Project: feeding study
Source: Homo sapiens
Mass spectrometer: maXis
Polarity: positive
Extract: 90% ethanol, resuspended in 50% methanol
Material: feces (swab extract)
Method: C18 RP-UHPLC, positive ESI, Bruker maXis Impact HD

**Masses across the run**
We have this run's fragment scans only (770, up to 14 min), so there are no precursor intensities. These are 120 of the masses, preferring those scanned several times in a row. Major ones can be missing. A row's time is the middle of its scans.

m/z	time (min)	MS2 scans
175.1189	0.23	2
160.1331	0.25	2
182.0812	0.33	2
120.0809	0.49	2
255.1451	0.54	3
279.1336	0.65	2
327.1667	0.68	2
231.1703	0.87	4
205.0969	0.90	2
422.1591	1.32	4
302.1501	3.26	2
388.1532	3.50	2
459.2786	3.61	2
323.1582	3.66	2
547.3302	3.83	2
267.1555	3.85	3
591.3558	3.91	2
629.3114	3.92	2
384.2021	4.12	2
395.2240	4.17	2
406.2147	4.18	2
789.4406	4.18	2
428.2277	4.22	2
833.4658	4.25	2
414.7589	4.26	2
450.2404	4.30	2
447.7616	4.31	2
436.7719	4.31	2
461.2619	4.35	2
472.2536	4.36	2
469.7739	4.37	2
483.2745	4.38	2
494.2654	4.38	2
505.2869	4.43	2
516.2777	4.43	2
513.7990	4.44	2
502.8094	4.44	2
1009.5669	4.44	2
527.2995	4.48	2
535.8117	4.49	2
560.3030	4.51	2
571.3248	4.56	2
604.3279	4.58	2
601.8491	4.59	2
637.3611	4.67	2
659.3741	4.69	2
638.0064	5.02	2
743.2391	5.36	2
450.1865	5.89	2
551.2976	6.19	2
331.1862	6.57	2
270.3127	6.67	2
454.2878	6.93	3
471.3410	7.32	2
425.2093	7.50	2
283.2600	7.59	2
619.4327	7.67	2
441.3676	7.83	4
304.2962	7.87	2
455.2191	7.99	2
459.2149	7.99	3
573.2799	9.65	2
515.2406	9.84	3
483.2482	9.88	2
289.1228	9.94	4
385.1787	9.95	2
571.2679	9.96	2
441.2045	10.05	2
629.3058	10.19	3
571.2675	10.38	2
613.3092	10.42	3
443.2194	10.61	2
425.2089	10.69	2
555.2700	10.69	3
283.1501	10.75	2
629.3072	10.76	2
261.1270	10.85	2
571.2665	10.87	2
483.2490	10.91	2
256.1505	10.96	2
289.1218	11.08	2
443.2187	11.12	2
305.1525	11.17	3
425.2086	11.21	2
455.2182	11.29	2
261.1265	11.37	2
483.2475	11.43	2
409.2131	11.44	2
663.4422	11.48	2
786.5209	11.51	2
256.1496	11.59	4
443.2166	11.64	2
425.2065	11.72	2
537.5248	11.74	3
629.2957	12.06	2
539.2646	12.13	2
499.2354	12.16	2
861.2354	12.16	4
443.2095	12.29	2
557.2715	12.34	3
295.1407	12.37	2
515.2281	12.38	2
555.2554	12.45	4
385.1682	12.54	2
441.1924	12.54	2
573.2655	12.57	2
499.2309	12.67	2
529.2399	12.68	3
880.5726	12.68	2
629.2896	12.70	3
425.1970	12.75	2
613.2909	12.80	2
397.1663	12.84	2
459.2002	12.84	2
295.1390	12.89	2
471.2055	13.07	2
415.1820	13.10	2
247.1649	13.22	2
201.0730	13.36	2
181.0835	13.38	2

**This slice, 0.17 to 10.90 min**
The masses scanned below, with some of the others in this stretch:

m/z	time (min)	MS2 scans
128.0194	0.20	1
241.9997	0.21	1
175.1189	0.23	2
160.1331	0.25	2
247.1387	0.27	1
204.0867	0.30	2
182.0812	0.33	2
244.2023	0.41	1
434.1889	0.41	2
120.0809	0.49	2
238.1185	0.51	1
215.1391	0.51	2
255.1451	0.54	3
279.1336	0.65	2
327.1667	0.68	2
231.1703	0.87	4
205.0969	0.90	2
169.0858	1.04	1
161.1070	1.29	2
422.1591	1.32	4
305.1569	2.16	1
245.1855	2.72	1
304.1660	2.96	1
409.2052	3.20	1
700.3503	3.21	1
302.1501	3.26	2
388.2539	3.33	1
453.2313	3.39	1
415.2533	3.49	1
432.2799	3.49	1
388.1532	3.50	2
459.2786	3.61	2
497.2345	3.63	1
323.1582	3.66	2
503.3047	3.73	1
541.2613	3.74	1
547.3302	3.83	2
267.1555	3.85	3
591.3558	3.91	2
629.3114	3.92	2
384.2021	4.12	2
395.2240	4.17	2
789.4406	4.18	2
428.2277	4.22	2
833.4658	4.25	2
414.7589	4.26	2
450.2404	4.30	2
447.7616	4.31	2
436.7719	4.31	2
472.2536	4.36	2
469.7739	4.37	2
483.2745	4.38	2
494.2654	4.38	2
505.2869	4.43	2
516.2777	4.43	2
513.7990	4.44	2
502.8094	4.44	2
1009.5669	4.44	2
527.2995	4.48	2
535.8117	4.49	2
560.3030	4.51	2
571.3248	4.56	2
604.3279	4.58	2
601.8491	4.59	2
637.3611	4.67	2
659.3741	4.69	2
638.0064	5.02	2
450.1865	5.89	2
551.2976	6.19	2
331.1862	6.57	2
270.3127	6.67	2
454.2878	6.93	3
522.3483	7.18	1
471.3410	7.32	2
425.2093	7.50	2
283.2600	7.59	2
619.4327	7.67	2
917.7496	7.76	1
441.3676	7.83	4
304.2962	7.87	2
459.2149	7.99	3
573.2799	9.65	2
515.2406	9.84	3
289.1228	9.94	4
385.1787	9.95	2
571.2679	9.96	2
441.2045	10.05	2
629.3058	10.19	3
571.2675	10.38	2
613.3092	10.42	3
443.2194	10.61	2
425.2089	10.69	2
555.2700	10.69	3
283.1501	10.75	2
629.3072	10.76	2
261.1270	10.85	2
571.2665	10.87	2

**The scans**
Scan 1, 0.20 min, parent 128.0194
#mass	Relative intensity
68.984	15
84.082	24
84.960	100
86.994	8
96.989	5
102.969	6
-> Likely inorganic or metal-containing ion.

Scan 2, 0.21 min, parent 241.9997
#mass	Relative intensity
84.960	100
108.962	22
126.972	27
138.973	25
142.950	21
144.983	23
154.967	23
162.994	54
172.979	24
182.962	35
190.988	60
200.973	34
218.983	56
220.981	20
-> Likely inorganic or metal-containing ion.

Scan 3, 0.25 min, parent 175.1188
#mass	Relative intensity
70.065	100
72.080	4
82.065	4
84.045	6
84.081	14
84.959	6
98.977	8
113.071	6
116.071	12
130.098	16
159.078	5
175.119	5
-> [M+H]+ of C6H14N4O2, probably Arginine, NC(N)=NCCCC(N)C(=O)O. Class: Carboxylic acids and derivatives.
Chance of each structure for C6H14N4O2 [M+H]+: Arginine, NC(N)=NCCCC(N)C(=O)O 0.70; other 0.30
Fragment ions: 70.065: C4H8N+; 72.080: C4H10N+; 82.065: C5H8N+ (loss of CH7N3O2); 84.045: C4H6NO+ (loss of C2H9N3O); 84.081: C5H10N+ (loss of CH5N3O2); 113.071: C5H9N2O+ (loss of CH6N2O); 116.071: C5H10NO2+ (*CCCC(N)C(=O)O); 130.098: C5H12N3O+ (loss of CH3NO); 175.119: precursor

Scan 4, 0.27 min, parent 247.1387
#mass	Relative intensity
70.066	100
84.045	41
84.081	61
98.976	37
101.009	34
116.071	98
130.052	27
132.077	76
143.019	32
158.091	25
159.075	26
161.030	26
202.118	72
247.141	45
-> Ion formula probably C9H19N4O4+. This ion alone may not settle the call.
Fragment ions: 70.066: C4H8N+; 84.045: C4H6NO+; 84.081: C5H10N+; 116.071: C5H10NO2+; 132.077: C4H10N3O2+; 158.091: C6H12N3O2+ (loss of C3H7NO2); 159.075: C6H11N2O3+ (loss of C3H8N2O); 202.118: C8H16N3O3+ (loss of CH3NO); 247.141: precursor

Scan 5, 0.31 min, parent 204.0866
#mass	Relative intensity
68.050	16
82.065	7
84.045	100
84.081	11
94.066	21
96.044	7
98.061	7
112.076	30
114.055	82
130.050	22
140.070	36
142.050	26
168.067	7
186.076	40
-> [M+H]+ of C8H13NO5; best candidate, uncertain: 1-(2,3-dihydroxypropyl)-5-oxopyrrolidine-2-carboxylic acid, O=C(O)C1CCC(=O)N1CC(O)CO. Class: Carboxylic acids and derivatives.
Chance of each structure for C8H13NO5 [M+H]+: 1-(2,3-dihydroxypropyl)-5-oxopyrrolidine-2-carboxylic acid, O=C(O)C1CCC(=O)N1CC(O)CO 0.52; 3-hydroxy-2-(4-hydroxy-2-oxopyrrolidin-1-yl)butanoic acid, CC(O)C(C(=O)O)N1CC(O)CC1=O 0.04; O=C(O)CN1C(=O)CCC1C(O)CO (in silico) 0.03; other 0.41
Fragment ions: 68.050: C4H6N+; 82.065: C5H8N+; 84.045: C4H6NO+; 84.081: C5H10N+; 94.066: C6H8N+; 96.044: C5H6NO+; 98.061: C5H8NO+; 112.076: C6H10NO+ (loss of C2H4O4); 114.055: C5H8NO2+ (loss of C3H6O3); 130.050: C5H8NO3+ (loss of C3H6O2); 140.070: C7H10NO2+ (loss of CH2O2 + H2O); 142.050: C6H8NO3+ (loss of C2H6O2); 168.067: C8H10NO3+ (loss of 2 H2O); 186.076: C8H12NO4+ (loss of H2O)

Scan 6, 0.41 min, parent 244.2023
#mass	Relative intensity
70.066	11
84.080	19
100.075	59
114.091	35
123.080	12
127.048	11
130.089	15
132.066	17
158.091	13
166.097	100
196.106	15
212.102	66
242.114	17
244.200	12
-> Ion formula C12H26N3O2+; adduct and structure open. A better scan would help confirm this. Much of the strong signal is not assigned to this ion.

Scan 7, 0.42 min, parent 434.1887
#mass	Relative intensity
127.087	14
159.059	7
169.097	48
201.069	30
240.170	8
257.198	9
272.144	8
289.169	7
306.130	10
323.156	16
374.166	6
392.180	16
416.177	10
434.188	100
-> Likely formula C17H31N5O4S2 ([M+H]+, ion C17H32N5O4S2+). Class: Carboxylic acids and derivatives.
Fragment ions: 127.087: C6H11N2O+; 159.059: C6H11N2OS+; 169.097: C8H13N2O2+; 240.170: C12H22N3O2+; 257.198: C12H25N4O2+; 272.144: C12H22N3O2S+; 289.169: C12H25N4O2S+; 374.166: C15H28N5O2S2+ (loss of C2H4O2); 392.180: C15H30N5O3S2+ (loss of C2H2O); 416.177: C17H30N5O3S2+ (loss of H2O); 434.188: precursor

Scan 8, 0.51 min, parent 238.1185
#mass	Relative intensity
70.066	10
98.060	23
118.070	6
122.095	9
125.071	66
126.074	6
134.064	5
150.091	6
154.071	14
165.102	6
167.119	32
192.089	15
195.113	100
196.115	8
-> Ion formula probably C11H16N3O3+.
Fragment ions: 70.066: C4H8N+; 98.060: C5H8NO+; 122.095: C8H12N+; 125.071: C6H9N2O+; 150.091: C9H12NO+ (loss of C2H4N2O2); 165.102: C9H13N2O+ (loss of C2H3NO2); 167.119: C9H15N2O+ (loss of C2HNO2); 195.113: C10H15N2O2+ (loss of HNCO)

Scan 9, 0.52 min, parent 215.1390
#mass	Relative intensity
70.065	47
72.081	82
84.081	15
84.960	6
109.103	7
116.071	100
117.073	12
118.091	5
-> [M+H]+ of C10H18N2O3; probably Valylproline, CC(C)C(N)C(=O)N1CCCC1C(=O)O or a near isomer. Class: Carboxylic acids and derivatives.
Fragment ions: 70.065: C4H8N+; 72.081: C4H10N+; 84.081: C5H10N+; 109.103: C8H13+; 116.071: C5H10NO2+ (loss of C5H9NO)

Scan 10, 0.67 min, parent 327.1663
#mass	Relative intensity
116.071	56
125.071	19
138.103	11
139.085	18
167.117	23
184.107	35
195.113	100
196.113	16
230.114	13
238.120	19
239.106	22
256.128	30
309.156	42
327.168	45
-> Likely formula C14H22N4O5 ([M+H]+, ion C14H23N4O5+).
Chance of each structure for C14H22N4O5 [M+H]+: Pro-Asn-Pro, NC(=O)CC(NC(=O)C1CCCN1)C(=O)N1CCCC1C(=O)O 0.05; Asn-Pro-Pro, NC(=O)CC(N)C(=O)N1CCCC1C(=O)N1CCCC1C(=O)O 0.05; other 0.90
Fragment ions: 116.071: C5H10NO2+; 125.071: C6H9N2O+; 139.085: C7H11N2O+; 167.117: C9H15N2O+; 184.107: C8H14N3O2+; 195.113: C10H15N2O2+; 230.114: C9H16N3O4+ (loss of C5H7NO); 256.128: C11H18N3O4+ (loss of C3H5NO); 309.156: C14H21N4O4+ (loss of H2O)

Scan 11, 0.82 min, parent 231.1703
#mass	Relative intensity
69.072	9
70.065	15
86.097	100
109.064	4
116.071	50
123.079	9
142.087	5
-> Tentatively H-Ile-Val-OH, CCC(C)C(N)C(=O)NC(C(=O)O)C(C)C or a related isomer (C11H22N2O3, [M+H]+). Class: Carboxylic acids and derivatives.
Chance of each structure for C11H22N2O3 [M+H]+: H-Ile-Val-OH, CCC(C)C(N)C(=O)NC(C(=O)O)C(C)C 0.11; Leucylvaline, CC(C)CC(N)C(=O)NC(C(=O)O)C(C)C 0.09; other 0.80
Fragment ions: 70.065: C4H8N+; 86.097: C5H12N+; 109.064: C7H9O+; 116.071: C5H10NO2+; 123.079: C8H11O+; 142.087: C7H12NO2+ (loss of C4H11NO)

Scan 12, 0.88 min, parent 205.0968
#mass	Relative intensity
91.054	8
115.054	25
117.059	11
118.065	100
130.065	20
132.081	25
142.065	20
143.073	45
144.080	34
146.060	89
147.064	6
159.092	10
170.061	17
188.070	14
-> [M+H]+ of C11H12N2O2, probably Tryptophan, NC(Cc1c[nH]c2ccccc12)C(=O)O. Class: Indoles and derivatives.
Chance of each structure for C11H12N2O2 [M+H]+: Tryptophan, NC(Cc1c[nH]c2ccccc12)C(=O)O 0.72; other 0.28
Fragment ions: 91.054: C7H7+; 115.054: C9H7+ (loss of C2H6N2O2); 118.065: C8H8N+ (*c1c[nH]c2ccccc12); 130.065: C9H8N+ indolylmethyl (quinolinium); 132.081: C9H10N+ (*Cc1c[nH]c2ccccc12); 142.065: C10H8N+ (loss of CH5NO2); 144.080: C10H10N+ (loss of CH3NO2); 146.060: C9H8NO+ (loss of C2H5NO); 159.092: C10H11N2+ tryptophan immonium; 170.061: C11H8NO+ (loss of H2O + NH3); 188.070: C11H10NO2+ (loss of NH3)

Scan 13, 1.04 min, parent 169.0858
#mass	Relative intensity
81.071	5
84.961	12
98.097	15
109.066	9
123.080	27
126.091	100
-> Likely formula C9H12O3 ([M+H]+, ion C9H13O3+). Much of the strong signal is not assigned to this ion.

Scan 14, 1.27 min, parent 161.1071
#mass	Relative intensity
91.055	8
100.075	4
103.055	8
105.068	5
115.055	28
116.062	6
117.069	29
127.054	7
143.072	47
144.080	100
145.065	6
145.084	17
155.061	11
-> [M+H]+ of C10H12N2, probably Tryptamine, NCCc1c[nH]c2ccccc12. Class: Indoles and derivatives.
Chance of each structure for C10H12N2 [M+H]+: Tryptamine, NCCc1c[nH]c2ccccc12 0.83; other 0.17
Fragment ions: 91.055: C7H7+ (loss of C3H6N2); 103.055: C8H7+ (loss of C2H6N2); 105.068: C8H9+ (loss of C2H4N2); 115.055: C9H7+ (loss of CH6N2); 117.069: C9H9+ (loss of CH4N2); 144.080: C10H10N+ (loss of NH3)

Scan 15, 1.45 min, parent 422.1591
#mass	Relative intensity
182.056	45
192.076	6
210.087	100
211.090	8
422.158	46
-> [M+H]+ of C19H24ClN5O4; best candidate, uncertain: O=c1n(CCCN2CCN(c3ccc(O)c(Cl)c3)CC2)nc2n1C=CC(O)C2O. Class: Diazinanes.
Chance of each structure for C19H24ClN5O4 [M+H]+: O=c1n(CCCN2CCN(c3ccc(O)c(Cl)c3)CC2)nc2n1C=CC(O)C2O 0.50; other 0.50

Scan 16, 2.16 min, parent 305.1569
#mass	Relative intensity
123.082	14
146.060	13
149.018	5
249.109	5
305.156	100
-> Ion formula C12H26NaO7+; adduct and structure open. This ion alone may not settle the call.

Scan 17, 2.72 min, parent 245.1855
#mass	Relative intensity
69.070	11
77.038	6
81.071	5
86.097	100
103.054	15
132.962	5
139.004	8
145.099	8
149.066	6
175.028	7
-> Ion formula probably C12H25N2O3+. Class: Carboxylic acids and derivatives.
Chance of each structure for C12H24N2O3 [M+H]+: Leucylleucine, CC(C)CC(N)C(=O)NC(CC(C)C)C(=O)O 0.17; other 0.83
Fragment ions: 69.070: C5H9+; 77.038: C6H5+; 81.071: C6H9+; 86.097: C5H12N+; 103.054: C8H7+; 145.099: C11H13+

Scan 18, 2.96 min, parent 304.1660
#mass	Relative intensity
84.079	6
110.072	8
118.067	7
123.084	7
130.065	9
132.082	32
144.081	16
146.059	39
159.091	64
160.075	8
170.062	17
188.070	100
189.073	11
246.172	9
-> Tentatively Val-trp, CC(C)C(N)C(=O)NC(Cc1c[nH]c2ccccc12)C(=O)O or a related isomer (C16H21N3O3, [M+H]+). Class: Carboxylic acids and derivatives.
Fragment ions: 84.079: C5H10N+; 130.065: C9H8N+; 132.082: C9H10N+; 144.081: C10H10N+; 146.059: C9H8NO+; 159.091: C10H11N2+; 160.075: C10H10NO+; 188.070: C11H10NO2+

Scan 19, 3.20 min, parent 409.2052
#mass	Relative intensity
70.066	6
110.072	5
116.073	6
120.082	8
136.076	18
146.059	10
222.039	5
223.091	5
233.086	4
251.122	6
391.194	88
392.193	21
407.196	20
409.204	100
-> Likely formula C19H28N4O6 ([M+H]+, ion C19H29N4O6+). A better scan would help confirm this.
Fragment ions: 70.066: C4H8N+; 110.072: C5H8N3+; 120.082: C8H10N+; 136.076: C8H10NO+; 146.059: C9H8NO+; 222.039: C10H8NO5+; 223.091: C7H15N2O6+; 233.086: C7H13N4O5+; 251.122: C9H19N2O6+; 391.194: C19H27N4O5+ (loss of H2O); 409.204: precursor

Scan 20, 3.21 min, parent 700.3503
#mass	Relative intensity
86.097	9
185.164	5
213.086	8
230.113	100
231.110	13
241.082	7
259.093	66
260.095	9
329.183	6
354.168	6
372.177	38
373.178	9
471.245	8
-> Tentatively CCC(C)C(NC(=O)C(CCC(=O)O)NC(=O)C(N)CCC(=O)O)C(=O)NC(C(=O)N1CCCC1C(=O)NC(CC(N)=O)C(=O)O)C(C)C or a related isomer (C30H49N7O12, [M+H]+).
Chance of each structure for C30H49N7O12 [M+H]+: CCC(C)C(NC(=O)C(CCC(=O)O)NC(=O)C(N)CCC(=O)O)C(=O)NC(C(=O)N1CCCC1C(=O)NC(CC(N)=O)C(=O)O)C(C)C 0.33; other 0.67
Fragment ions: 86.097: C5H12N+; 185.164: C10H21N2O+

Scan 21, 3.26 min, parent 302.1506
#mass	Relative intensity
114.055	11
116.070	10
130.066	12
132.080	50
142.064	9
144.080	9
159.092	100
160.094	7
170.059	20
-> [M+H]+ of C16H19N3O3; probably trp-pro, NC(Cc1c[nH]c2ccccc12)C(=O)N1CCCC1C(=O)O or a near isomer. Class: Carboxylic acids and derivatives.
Fragment ions: 114.055: C5H8NO2+; 116.070: C5H10NO2+; 130.066: C9H8N+; 132.080: C9H10N+; 142.064: C10H8N+; 144.080: C10H10N+; 159.092: C10H11N2+; 170.059: C11H8NO+

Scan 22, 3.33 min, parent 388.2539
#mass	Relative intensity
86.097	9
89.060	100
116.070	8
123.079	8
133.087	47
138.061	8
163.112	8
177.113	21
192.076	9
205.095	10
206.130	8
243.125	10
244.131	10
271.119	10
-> [M+NH4]+ of C16H34O9, probably Octaethylene glycol, OCCOCCOCCOCCOCCOCCOCCOCCO. Class: Organooxygen compounds. A better scan would help confirm this.
Chance of each structure for C16H34O9 [M+NH4]+: Octaethylene glycol, OCCOCCOCCOCCOCCOCCOCCOCCO 0.85; other 0.15
Fragment ions: 89.060: C4H9O2+ (*CCOCCO); 123.079: C8H11O+; 133.087: C6H13O3+ (*CCOCCOCCO); 163.112: C11H15O+; 177.113: C8H17O4+ (*CCOCCOCCOCCO)

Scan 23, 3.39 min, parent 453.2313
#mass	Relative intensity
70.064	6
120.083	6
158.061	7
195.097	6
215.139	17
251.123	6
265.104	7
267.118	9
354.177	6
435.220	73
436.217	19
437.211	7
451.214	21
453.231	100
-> Ion formula probably C19H34N4NaO7+. This ion alone may not settle the call.
Fragment ions: 70.064: C4H8N+; 158.061: C10H8NO+; 435.220: C19H32N4NaO6+ (loss of H2O); 453.231: precursor

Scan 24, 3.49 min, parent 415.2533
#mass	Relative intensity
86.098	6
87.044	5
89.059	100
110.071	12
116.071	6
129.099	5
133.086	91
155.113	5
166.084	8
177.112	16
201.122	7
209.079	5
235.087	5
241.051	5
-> [M+H]+ of C18H38O10, probably Nonaethylene glycol, OCCOCCOCCOCCOCCOCCOCCOCCOCCO. Class: Organooxygen compounds.
Chance of each structure for C18H38O10 [M+H]+: Nonaethylene glycol, OCCOCCOCCOCCOCCOCCOCCOCCOCCO 0.88; other 0.12
Fragment ions: 87.044: C4H7O2+; 89.059: C4H9O2+ (*CCOCCO); 133.086: C6H13O3+ (*CCOCCOCCO); 177.112: C8H17O4+ (*CCOCCOCCOCCO); 209.079: C11H13O4+

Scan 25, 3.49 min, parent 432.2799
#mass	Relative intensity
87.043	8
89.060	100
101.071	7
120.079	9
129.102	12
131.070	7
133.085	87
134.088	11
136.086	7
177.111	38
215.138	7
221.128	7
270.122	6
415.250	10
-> Elutes with scan 24, and the two masses fit one molecule, C18H38O10, as [M+H]+ there and [M+NH4]+ here. [M+NH4]+ of C18H38O10, probably Nonaethylene glycol, OCCOCCOCCOCCOCCOCCOCCOCCOCCO. Class: Organooxygen compounds.
Chance of each structure for C18H38O10 [M+NH4]+: Nonaethylene glycol, OCCOCCOCCOCCOCCOCCOCCOCCOCCO 0.82; other 0.18
Fragment ions: 87.043: C4H7O2+; 89.060: C4H9O2+ (*CCOCCO); 131.070: C6H11O3+; 133.085: C6H13O3+ (*CCOCCOCCO); 177.111: C8H17O4+ (*CCOCCOCCOCCO); 415.250: C18H39O10+ (loss of NH3)

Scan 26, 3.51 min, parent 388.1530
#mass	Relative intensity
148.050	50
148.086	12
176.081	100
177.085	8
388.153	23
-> [M+H]+ of C19H22ClN5O2; best candidate, uncertain: 4'-hydroxytrazodone, O=c1n(CCCN2CCN(c3ccc(O)c(Cl)c3)CC2)nc2ccccn12. Class: Diazinanes.
Chance of each structure for C19H22ClN5O2 [M+H]+: 4'-hydroxytrazodone, O=c1n(CCCN2CCN(c3ccc(O)c(Cl)c3)CC2)nc2ccccn12 0.63; O=c1n(CCC[N+]2([O-])CCN(c3cccc(Cl)c3)CC2)nc2ccccn12 0.04; other 0.33
Fragment ions: 148.050: C7H6N3O+; 148.086: C8H10N3+; 388.153: precursor

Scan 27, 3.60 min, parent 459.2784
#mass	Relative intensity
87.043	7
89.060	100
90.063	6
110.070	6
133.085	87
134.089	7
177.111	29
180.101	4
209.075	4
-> [M+H]+ of C20H42O11, probably decaethylene glycol, OCCOCCOCCOCCOCCOCCOCCOCCOCCOCCO. Class: Organooxygen compounds.
Chance of each structure for C20H42O11 [M+H]+: decaethylene glycol, OCCOCCOCCOCCOCCOCCOCCOCCOCCOCCO 0.82; other 0.18
Fragment ions: 87.043: C4H7O2+; 89.060: C4H9O2+ (*CCOCCO); 133.085: C6H13O3+ (*CCOCCOCCO); 177.111: C8H17O4+ (*CCOCCOCCOCCO)

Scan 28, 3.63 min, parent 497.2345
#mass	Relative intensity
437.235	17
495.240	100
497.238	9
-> Appears at about the same time as scan 27, and together they fit one molecule, C20H42O11, as [M+H]+ there and [M+K]+ here. That would make the ion C20H42KO11+.

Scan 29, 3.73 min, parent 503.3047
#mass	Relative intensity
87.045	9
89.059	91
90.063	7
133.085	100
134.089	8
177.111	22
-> [M+H]+ of C22H46O12: undecaethylene glycol, OCCOCCOCCOCCOCCOCCOCCOCCOCCOCCOCCO. Class: Organooxygen compounds.
Chance of each structure for C22H46O12 [M+H]+: undecaethylene glycol, OCCOCCOCCOCCOCCOCCOCCOCCOCCOCCOCCO 0.93; other 0.07
Fragment ions: 87.045: C4H7O2+; 89.059: C4H9O2+ (*CCOCCO); 133.085: C6H13O3+ (*CCOCCOCCO); 177.111: C8H17O4+ (*CCOCCOCCOCCO)

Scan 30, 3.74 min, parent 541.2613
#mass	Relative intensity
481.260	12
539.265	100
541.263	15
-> Elutes with scan 29, and the two masses fit one molecule, C22H46O12, as [M+H]+ there and [M+K]+ here. That would make the ion C22H46KO12+.

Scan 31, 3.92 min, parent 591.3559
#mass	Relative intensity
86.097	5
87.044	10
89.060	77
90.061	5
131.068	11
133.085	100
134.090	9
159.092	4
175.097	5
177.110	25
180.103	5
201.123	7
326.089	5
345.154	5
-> [M+H]+ of C26H54O14, probably HO-PEG13-OH, OCCOCCOCCOCCOCCOCCOCCOCCOCCOCCOCCOCCOCCO. A better scan would help confirm this.
Chance of each structure for C26H54O14 [M+H]+: HO-PEG13-OH, OCCOCCOCCOCCOCCOCCOCCOCCOCCOCCOCCOCCOCCO 0.77; other 0.23
Fragment ions: 87.044: C4H7O2+; 89.060: C4H9O2+ (*CCOCCO); 131.068: C6H11O3+; 133.085: C6H13O3+ (*CCOCCOCCO); 175.097: C8H15O4+; 177.110: C8H17O4+ (*CCOCCOCCOCCO)

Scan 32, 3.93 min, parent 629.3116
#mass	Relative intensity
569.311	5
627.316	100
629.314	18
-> Comes out with scan 31, and together they fit one molecule, C26H54O14, as [M+H]+ there and [M+K]+ here. That would make the ion C26H54KO14+.

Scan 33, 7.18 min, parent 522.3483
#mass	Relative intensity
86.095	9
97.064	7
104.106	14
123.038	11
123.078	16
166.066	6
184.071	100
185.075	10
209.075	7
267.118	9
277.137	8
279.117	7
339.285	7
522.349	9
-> Ion formula probably C26H53NO7P+.
Fragment ions: 86.095: C5H12N+; 97.064: C6H9O+; 104.106: C5H14NO+; 123.078: C8H11O+; 166.066: C12H8N+; 184.071: C5H15NO4P+; 339.285: C21H39O3+; 522.349: precursor

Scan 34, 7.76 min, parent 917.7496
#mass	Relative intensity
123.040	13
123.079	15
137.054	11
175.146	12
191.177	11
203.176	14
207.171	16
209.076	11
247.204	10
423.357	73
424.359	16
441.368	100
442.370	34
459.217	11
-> Ion formula probably C60H101O6+. A better scan would help confirm this.
Fragment ions: 123.079: C8H11O+; 175.146: C13H19+; 191.177: C14H23+; 247.204: C17H27O+; 423.357: C30H47O+; 441.368: C30H49O2+

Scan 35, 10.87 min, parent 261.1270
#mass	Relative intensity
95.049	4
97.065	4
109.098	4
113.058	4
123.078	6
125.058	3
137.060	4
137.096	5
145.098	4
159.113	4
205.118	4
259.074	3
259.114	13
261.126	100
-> Ion formula C19H17O+; adduct and structure open. A better scan would help confirm this.

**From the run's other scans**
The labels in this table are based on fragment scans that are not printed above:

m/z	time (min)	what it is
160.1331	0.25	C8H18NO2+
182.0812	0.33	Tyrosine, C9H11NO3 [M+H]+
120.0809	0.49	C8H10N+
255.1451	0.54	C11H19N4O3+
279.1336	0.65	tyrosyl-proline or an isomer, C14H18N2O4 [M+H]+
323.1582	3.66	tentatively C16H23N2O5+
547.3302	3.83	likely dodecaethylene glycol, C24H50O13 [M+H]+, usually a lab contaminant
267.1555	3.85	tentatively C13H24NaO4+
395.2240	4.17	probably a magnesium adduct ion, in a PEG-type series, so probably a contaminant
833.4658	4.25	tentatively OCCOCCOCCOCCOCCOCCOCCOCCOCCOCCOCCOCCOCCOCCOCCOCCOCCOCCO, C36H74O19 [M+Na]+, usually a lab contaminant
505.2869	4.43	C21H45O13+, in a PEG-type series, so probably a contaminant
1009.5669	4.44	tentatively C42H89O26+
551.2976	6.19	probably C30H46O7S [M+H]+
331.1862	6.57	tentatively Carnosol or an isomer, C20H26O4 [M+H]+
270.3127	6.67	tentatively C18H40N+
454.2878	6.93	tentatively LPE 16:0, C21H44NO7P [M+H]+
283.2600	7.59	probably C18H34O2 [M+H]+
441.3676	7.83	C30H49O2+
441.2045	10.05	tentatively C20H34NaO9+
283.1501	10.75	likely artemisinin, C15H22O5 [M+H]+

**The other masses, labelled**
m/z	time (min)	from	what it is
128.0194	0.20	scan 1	probably an inorganic or metal-containing ion
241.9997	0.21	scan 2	probably an inorganic or metal-containing ion
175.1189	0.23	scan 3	likely Arginine, C6H14N4O2 [M+H]+
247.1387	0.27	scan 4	tentatively C9H19N4O4+
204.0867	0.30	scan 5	tentatively 1-(2,3-dihydroxypropyl)-5-oxopyrrolidine-2-carboxylic acid, C8H13NO5 [M+H]+
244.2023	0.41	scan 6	probably C12H26N3O2+ (the spectrum may be mixed)
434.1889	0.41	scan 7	probably C17H31N5O4S2 [M+H]+
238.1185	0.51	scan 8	tentatively C11H16N3O3+
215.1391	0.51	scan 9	likely Valylproline or an isomer, C10H18N2O3 [M+H]+
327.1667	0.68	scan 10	probably C14H22N4O5 [M+H]+
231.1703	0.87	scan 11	tentatively H-Ile-Val-OH or an isomer, C11H22N2O3 [M+H]+
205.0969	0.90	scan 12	likely Tryptophan, C11H12N2O2 [M+H]+
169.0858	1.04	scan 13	probably C9H12O3 [M+H]+ (the spectrum may be mixed)
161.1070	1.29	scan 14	likely Tryptamine, C10H12N2 [M+H]+
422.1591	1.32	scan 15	tentatively O=c1n(CCCN2CCN(c3ccc(O)c(Cl)c3)CC2)nc2n1C=CC(O)C2O, C19H24ClN5O4 [M+H]+
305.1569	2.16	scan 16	probably C12H26NaO7+
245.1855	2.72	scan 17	tentatively C12H25N2O3+
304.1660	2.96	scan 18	tentatively Val-trp or an isomer, C16H21N3O3 [M+H]+
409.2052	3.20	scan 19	probably C19H28N4O6 [M+H]+
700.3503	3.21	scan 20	tentatively CCC(C)C(NC(=O)C(CCC(=O)O)NC(=O)C(N)CCC(=O)O)C(=O)NC(C(=O)N1CCCC1C(=O)NC(CC(N)=O)C(=O)O)C(C)C or an isomer, C30H49N7O12 [M+H]+
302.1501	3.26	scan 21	likely trp-pro or an isomer, C16H19N3O3 [M+H]+
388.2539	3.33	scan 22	likely Octaethylene glycol, C16H34O9 [M+NH4]+, usually a lab contaminant
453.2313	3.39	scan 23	tentatively C19H34N4NaO7+
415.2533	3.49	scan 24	likely Nonaethylene glycol, C18H38O10 [M+H]+, usually a lab contaminant
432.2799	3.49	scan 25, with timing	probably [M+NH4]+ of the molecule that gives 415.2533 (likely Nonaethylene glycol), usually a lab contaminant
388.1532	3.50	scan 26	tentatively 4'-hydroxytrazodone, C19H22ClN5O2 [M+H]+
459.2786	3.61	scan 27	likely decaethylene glycol, C20H42O11 [M+H]+, usually a lab contaminant
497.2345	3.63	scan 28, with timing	probably [M+K]+ of the molecule that gives 459.2786 (likely decaethylene glycol), usually a lab contaminant
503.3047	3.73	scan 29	undecaethylene glycol, C22H46O12 [M+H]+, usually a lab contaminant
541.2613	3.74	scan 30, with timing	probably [M+K]+ of the molecule that gives 503.3047 (undecaethylene glycol), usually a lab contaminant
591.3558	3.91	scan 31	likely HO-PEG13-OH, C26H54O14 [M+H]+, usually a lab contaminant
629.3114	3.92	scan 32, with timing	probably [M+K]+ of the molecule that gives 591.3558 (likely HO-PEG13-OH), usually a lab contaminant
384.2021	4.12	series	likely a PEG-type polymer or detergent, in a series with steps of C2H4O
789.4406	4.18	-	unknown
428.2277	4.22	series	likely a PEG-type polymer or detergent, in a series with steps of C2H4O
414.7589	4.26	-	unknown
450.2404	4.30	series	likely a PEG-type polymer or detergent, in a series with steps of C2H4O
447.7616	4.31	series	likely a PEG-type polymer or detergent, in a series with steps of C2H4O
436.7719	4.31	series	likely a PEG-type polymer or detergent, in a series with steps of C2H4O
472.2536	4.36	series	likely a PEG-type polymer or detergent, in a series with steps of C2H4O
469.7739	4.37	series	likely a PEG-type polymer or detergent, in a series with steps of C2H4O
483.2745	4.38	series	likely a PEG-type polymer or detergent, in a series with steps of C2H4O
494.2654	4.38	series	likely a PEG-type polymer or detergent, in a series with steps of C2H4O
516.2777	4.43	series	likely a PEG-type polymer or detergent, in a series with steps of C2H4O
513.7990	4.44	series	likely a PEG-type polymer or detergent, in a series with steps of C2H4O
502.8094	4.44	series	likely a PEG-type polymer or detergent, in a series with steps of C2H4O
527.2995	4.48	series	likely a PEG-type polymer or detergent, in a series with steps of C2H4O
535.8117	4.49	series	likely a PEG-type polymer or detergent, in a series with steps of C2H4O
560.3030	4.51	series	likely a PEG-type polymer or detergent, in a series with steps of C2H4O
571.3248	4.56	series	likely a PEG-type polymer or detergent, in a series with steps of C2H4O
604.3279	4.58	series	likely a PEG-type polymer or detergent, in a series with steps of C2H4O
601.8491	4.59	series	likely a PEG-type polymer or detergent, in a series with steps of C2H4O
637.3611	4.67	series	likely a PEG-type polymer or detergent, in a series with steps of C2H4O
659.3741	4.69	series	likely a PEG-type polymer or detergent, in a series with steps of C2H4O
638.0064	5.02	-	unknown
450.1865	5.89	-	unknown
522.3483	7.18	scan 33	tentatively C26H53NO7P+
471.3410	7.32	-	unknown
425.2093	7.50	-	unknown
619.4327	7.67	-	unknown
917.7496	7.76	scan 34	tentatively C60H101O6+
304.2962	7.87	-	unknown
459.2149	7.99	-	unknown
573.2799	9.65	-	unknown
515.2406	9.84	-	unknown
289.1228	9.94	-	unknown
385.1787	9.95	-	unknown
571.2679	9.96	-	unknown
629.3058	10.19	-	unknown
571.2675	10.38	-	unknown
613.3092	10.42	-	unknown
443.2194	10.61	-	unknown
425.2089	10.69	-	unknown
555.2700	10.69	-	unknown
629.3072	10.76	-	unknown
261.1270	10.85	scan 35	probably C19H17O+
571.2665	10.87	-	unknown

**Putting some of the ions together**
- At 3.49 min, 2 masses probably come from one molecule, likely Nonaethylene glycol (C18H38O10), usually a lab contaminant: 415.2533 [M+H]+ and 432.2799 [M+NH4]+.
- At 3.61 min, 2 masses probably come from one molecule, likely decaethylene glycol (C20H42O11), usually a lab contaminant: 459.2786 [M+H]+ and 497.2345 [M+K]+.
- At 3.73 min, 2 masses probably come from one molecule, undecaethylene glycol (C22H46O12), usually a lab contaminant: 503.3047 [M+H]+ and 541.2613 [M+K]+.
- At 3.91 min, 2 masses probably come from one molecule, likely HO-PEG13-OH (C26H54O14), usually a lab contaminant: 591.3558 [M+H]+ and 629.3114 [M+K]+.